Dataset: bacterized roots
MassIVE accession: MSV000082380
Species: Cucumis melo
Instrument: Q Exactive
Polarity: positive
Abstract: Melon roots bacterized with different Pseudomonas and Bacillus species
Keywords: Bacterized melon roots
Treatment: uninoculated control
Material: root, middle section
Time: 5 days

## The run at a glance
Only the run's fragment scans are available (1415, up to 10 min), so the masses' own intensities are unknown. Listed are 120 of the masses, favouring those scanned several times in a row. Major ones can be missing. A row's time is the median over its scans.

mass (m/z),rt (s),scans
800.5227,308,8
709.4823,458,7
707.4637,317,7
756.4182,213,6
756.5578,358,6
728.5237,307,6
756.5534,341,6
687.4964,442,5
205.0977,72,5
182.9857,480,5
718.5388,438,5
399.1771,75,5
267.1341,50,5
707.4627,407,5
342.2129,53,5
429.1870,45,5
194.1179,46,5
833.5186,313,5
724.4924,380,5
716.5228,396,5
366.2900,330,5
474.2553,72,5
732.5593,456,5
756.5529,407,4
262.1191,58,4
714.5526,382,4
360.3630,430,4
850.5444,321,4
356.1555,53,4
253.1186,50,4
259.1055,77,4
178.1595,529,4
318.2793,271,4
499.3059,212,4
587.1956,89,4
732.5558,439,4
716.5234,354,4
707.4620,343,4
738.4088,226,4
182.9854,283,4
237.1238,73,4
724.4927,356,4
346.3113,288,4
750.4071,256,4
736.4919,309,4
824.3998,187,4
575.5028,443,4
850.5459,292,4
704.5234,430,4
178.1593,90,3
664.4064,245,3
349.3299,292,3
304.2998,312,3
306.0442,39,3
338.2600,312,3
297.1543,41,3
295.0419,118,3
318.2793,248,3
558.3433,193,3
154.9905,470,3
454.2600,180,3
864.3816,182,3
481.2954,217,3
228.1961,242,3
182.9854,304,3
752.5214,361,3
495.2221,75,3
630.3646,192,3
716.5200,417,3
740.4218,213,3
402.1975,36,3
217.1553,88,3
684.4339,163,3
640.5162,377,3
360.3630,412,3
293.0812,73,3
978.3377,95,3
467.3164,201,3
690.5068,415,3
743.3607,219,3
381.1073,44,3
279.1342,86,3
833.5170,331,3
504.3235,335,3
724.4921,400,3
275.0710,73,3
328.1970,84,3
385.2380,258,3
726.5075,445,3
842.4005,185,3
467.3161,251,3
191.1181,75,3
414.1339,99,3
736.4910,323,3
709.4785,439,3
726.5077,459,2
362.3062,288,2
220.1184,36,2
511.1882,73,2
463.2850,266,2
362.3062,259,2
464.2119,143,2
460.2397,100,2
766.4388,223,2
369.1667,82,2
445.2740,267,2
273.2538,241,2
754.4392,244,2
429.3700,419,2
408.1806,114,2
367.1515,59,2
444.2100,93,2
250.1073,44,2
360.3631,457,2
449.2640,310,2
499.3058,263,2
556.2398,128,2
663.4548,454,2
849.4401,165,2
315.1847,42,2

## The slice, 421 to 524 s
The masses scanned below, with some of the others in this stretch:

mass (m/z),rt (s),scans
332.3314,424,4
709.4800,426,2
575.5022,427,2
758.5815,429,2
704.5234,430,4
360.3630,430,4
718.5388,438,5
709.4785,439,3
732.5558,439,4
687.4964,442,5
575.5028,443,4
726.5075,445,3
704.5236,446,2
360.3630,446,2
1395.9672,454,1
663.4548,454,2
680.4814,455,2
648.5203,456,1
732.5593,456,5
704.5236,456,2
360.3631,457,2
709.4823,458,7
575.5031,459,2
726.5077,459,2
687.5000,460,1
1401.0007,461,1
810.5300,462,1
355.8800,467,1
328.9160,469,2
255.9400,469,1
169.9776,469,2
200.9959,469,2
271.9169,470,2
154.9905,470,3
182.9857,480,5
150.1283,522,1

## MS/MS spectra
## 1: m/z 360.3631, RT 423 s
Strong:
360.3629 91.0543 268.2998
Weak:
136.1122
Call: Tentatively Cetalkonium, CCCCCCCCCCCCCCCC[N+](C)(C)Cc1ccccc1 or a related isomer (C25H46N, [M]+). Estimated probability 0.66. Likely class: Benzene and substituted derivatives.
Fragment ions:
360.3629: C25H46N+ (precursor)
268.2998: C18H38N+ loss of C7H8
136.1122: C9H14N+
91.0543: C7H7+

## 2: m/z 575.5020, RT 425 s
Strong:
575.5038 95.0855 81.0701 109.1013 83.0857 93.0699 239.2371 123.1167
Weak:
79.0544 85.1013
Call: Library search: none. Ranked ion formulas (unconfirmed): C37H67O4+ 0.40. Small ions: 123.1167 C9H15+, 109.1013 C8H13+, 95.0855 C7H11+, 93.0699 C7H9+, 85.1013 C6H13+, 83.0857 C6H11+, 81.0701 C6H9+, 79.0544 C6H7+.

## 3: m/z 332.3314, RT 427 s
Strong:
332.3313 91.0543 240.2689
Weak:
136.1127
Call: Tentatively Benzyl-dimethyl-tetradecylammonium, CCCCCCCCCCCCCC[N+](C)(C)Cc1ccccc1 or a related isomer (C23H42N, [M]+). Estimated probability 0.60. Likely class: Benzene and substituted derivatives.
Fragment ions:
332.3313: C23H42N+ (precursor)
240.2689: C16H34N+ loss of C7H8
91.0543: C7H7+

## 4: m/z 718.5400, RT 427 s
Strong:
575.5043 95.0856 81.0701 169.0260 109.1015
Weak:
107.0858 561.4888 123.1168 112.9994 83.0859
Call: Tentatively 1-palmitoyl-2-linoleoyl-glycero-3-phosphoethanol, CCCCCC=CCC=CCCCCCCCC(=O)OC(COC(=O)CCCCCCCCCCCCCCC)COP(=O)(O)OCC or a related isomer (C39H73O8P, [M+NH4]+). Estimated probability 0.64. Likely class: Glycerophospholipids.
Fragment ions:
575.5043: C37H67O4+
561.4888: C36H65O4+
169.0260: C4H10O5P+
123.1168: C9H15+
112.9994: CH6O4P+
109.1015: C8H13+
107.0858: C8H11+
95.0856: C7H11+
83.0859: C6H11+
81.0701: C6H9+

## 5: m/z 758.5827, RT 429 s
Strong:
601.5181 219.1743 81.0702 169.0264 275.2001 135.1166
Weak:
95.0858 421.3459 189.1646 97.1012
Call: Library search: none. No formula scored well. Small ions: 135.1166 C10H15+, 97.1012 C7H13+, 95.0858 C7H11+, 81.0702 C6H9+.

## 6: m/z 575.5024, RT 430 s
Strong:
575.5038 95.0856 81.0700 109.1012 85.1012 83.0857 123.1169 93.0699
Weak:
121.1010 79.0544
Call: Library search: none. Ranked ion formulas (unconfirmed): C37H67O4+ 0.53. Under C37H67O4+: fragments: 123.1169 C9H15+, 121.1010 C9H13+, 109.1012 C8H13+, 95.0856 C7H11+, 93.0699 C7H9+, 85.1012 C6H13+, 83.0857 C6H11+, 81.0700 C6H9+, 79.0544 C6H7+.

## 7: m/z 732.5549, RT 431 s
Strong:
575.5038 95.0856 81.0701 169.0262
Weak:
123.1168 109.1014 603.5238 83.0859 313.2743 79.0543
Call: Likely formula C40H75O8P ([M+NH4]+, ion C40H79NO8P+). Estimated probability 0.83. Likely class: Glycerophospholipids. This scan alone may not settle the call.
Candidates for C40H75O8P [M+NH4]+, with the chance of each:
CCCCCC=CCC=CCCCCCCCC(=O)OC(COC(=O)CCCCCCCCCCCCCCC)COP(=O)(O)OCCC (28%)
CCCCCC=CCC=CCCCCCCCCCC(=O)OC(COC(=O)CCCCCCCCCCCCCCC)COP(=O)(O)OC (12%)
CCCCCCCCC=CCCCCCCCC(=O)OCC(COP(=O)(O)OC)OC(=O)CCCCCCCC=CCCCCCCCC (9%)
not listed (51%)
Fragment ions:
575.5038: C37H67O4+
313.2743: C19H37O3+
169.0262: C4H10O5P+
123.1168: C9H15+
109.1014: C8H13+
95.0856: C7H11+
83.0859: C6H11+
81.0701: C6H9+
79.0543: C6H7+

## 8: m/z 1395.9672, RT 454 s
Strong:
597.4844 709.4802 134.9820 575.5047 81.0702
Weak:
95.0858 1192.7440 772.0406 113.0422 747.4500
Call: Ion formula C76H142NaO16P2+; adduct and structure open. This ion alone may not settle the call. Some main peaks are unassigned, so the spectrum may be mixed.

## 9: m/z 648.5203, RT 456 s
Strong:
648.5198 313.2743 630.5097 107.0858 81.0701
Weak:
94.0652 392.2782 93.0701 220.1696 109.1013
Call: Tentative composition C39H70NO6+. Estimated probability 0.85.
Fragment ions:
648.5198: C39H70NO6+ (precursor)
630.5097: C39H68NO5+ loss of H2O
313.2743: C19H37O3+
220.1696: C14H22NO+
109.1013: C8H13+
107.0858: C8H11+
94.0652: C6H8N+
93.0701: C7H9+
81.0701: C6H9+

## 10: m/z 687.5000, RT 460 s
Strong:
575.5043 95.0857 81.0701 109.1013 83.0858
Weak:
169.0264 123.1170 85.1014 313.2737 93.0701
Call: Likely formula C38H71O8P ([M+H]+, ion C38H72O8P+). Estimated probability 1.00. Likely class: Glycerophospholipids.
Fragment ions:
575.5043: C37H67O4+
313.2737: C19H37O3+
169.0264: C4H10O5P+
123.1170: C9H15+
109.1013: C8H13+
95.0857: C7H11+
93.0701: C7H9+
85.1014: C6H13+
83.0858: C6H11+
81.0701: C6H9+

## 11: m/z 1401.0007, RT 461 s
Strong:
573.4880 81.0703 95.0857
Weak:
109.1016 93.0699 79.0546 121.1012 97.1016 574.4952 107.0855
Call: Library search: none. No formula scored well. Small ions: 109.1016 C8H13+, 95.0857 C7H11+, 93.0699 C7H9+, 81.0703 C6H9+.

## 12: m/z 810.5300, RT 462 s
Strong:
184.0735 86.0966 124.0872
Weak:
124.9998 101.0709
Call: Ion formula C44H77NO10P+; adduct and structure open. Estimated probability 0.99. Likely class: Glycerophospholipids.
Candidates, with the chance of each:
CCCCCC=CCC1C=CC(=O)C1=CC1OC1CCCC(=O)OC(COC(=O)CCCCCCCCCCCCCCC)COP(=O)(O)OCC[N+](C)(C)C as [M]+ (9%)
CCC=CCC=CC=CC(O)CCCCCCCC(=O)OCC(COP(=O)(O)OCC[N+](C)(C)C)OC(=O)CCCCCCCCc1oc(CCC)c(C)c1C as [M+H]+ (5%)
CCC=CCC=CC=CC(O)CCCCCCCC(=O)OC(COC(=O)CCCCCCCCc1oc(CCC)c(C)c1C)COP(=O)(O)OCC[N+](C)(C)C as [M+H]+ (4%)
CCC=CCC(O)C=CC=CCCCCCCCC(=O)OCC(COP(=O)(O)OCC[N+](C)(C)C)OC(=O)CCCCCCCCc1oc(CCC)c(C)c1C as [M+H]+ (3%)
not listed (79%)
Fragment ions:
184.0735: C5H15NO4P+
124.9998: C2H6O4P+
86.0966: C5H12N+

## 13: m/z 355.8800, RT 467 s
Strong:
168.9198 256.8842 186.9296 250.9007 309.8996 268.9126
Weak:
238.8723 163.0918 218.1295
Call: Likely inorganic or metal-containing ion. Estimated probability 0.80.

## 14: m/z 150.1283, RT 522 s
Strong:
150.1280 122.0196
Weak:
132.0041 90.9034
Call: Tentative composition C10H16N+.

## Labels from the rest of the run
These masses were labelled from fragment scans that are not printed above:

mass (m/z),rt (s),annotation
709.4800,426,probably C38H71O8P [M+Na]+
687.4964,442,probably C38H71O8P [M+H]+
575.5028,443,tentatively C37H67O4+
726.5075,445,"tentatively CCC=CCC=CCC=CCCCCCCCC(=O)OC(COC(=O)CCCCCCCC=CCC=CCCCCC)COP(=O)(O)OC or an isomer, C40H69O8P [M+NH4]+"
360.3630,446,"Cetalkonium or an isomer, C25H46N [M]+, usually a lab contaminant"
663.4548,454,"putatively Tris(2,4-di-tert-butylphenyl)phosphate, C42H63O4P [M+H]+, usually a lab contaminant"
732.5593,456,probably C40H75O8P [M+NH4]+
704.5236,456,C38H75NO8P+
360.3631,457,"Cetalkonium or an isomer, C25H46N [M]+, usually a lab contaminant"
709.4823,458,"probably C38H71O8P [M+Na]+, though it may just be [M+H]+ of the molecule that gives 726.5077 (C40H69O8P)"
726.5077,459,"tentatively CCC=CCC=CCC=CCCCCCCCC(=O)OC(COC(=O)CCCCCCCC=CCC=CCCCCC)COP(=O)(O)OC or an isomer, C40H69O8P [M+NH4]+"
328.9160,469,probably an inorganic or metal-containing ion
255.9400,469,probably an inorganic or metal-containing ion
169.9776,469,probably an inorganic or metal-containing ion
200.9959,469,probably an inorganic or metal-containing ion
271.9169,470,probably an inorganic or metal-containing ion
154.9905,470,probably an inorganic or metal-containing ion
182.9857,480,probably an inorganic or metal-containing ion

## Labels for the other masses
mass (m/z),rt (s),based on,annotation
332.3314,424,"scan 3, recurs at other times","tentatively Benzyl-dimethyl-tetradecylammonium or an isomer, C23H42N [M]+, usually a lab contaminant (perhaps background, or a peak's tail)"
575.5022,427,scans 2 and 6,unassigned
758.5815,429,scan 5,unassigned
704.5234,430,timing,probably [M+NH4]+ of the molecule that gives 709.4800 (C38H71O8P)
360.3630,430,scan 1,"tentatively Cetalkonium or an isomer, C25H46N [M]+, usually a lab contaminant"
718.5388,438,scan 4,"tentatively 1-palmitoyl-2-linoleoyl-glycero-3-phosphoethanol or an isomer, C39H73O8P [M+NH4]+"
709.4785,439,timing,probably [M+Na]+ of the molecule that gives 687.4964 (C38H71O8P)
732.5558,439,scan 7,probably C40H75O8P [M+NH4]+
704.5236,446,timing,probably [M+NH4]+ of the molecule that gives 687.4964 (C38H71O8P)
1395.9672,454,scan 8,probably C76H142NaO16P2+ (the spectrum may be mixed)
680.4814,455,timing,"probably [M+NH4]+ of the molecule that gives 663.4548 (putatively Tris(2,4-di-tert-butylphenyl)phosphate), usually a lab contaminant"
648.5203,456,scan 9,tentatively C39H70NO6+
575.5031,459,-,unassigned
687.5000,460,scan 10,probably C38H71O8P [M+H]+
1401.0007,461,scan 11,unassigned
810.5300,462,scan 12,C44H77NO10P+
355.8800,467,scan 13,probably an inorganic or metal-containing ion
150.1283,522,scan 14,tentatively C10H16N+

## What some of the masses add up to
- At 426 s, 2 masses probably come from one molecule, C38H71O8P: 709.4800 [M+Na]+ and 704.5234 [M+NH4]+.
- At 442 s, 3 masses probably come from one molecule, C38H71O8P: 687.4964 [M+H]+, 709.4785 [M+Na]+ and 704.5236 [M+NH4]+.
- At 454 s, 2 masses probably come from one molecule, putatively Tris(2,4-di-tert-butylphenyl)phosphate (C42H63O4P), usually a lab contaminant: 663.4548 [M+H]+ and 680.4814 [M+NH4]+.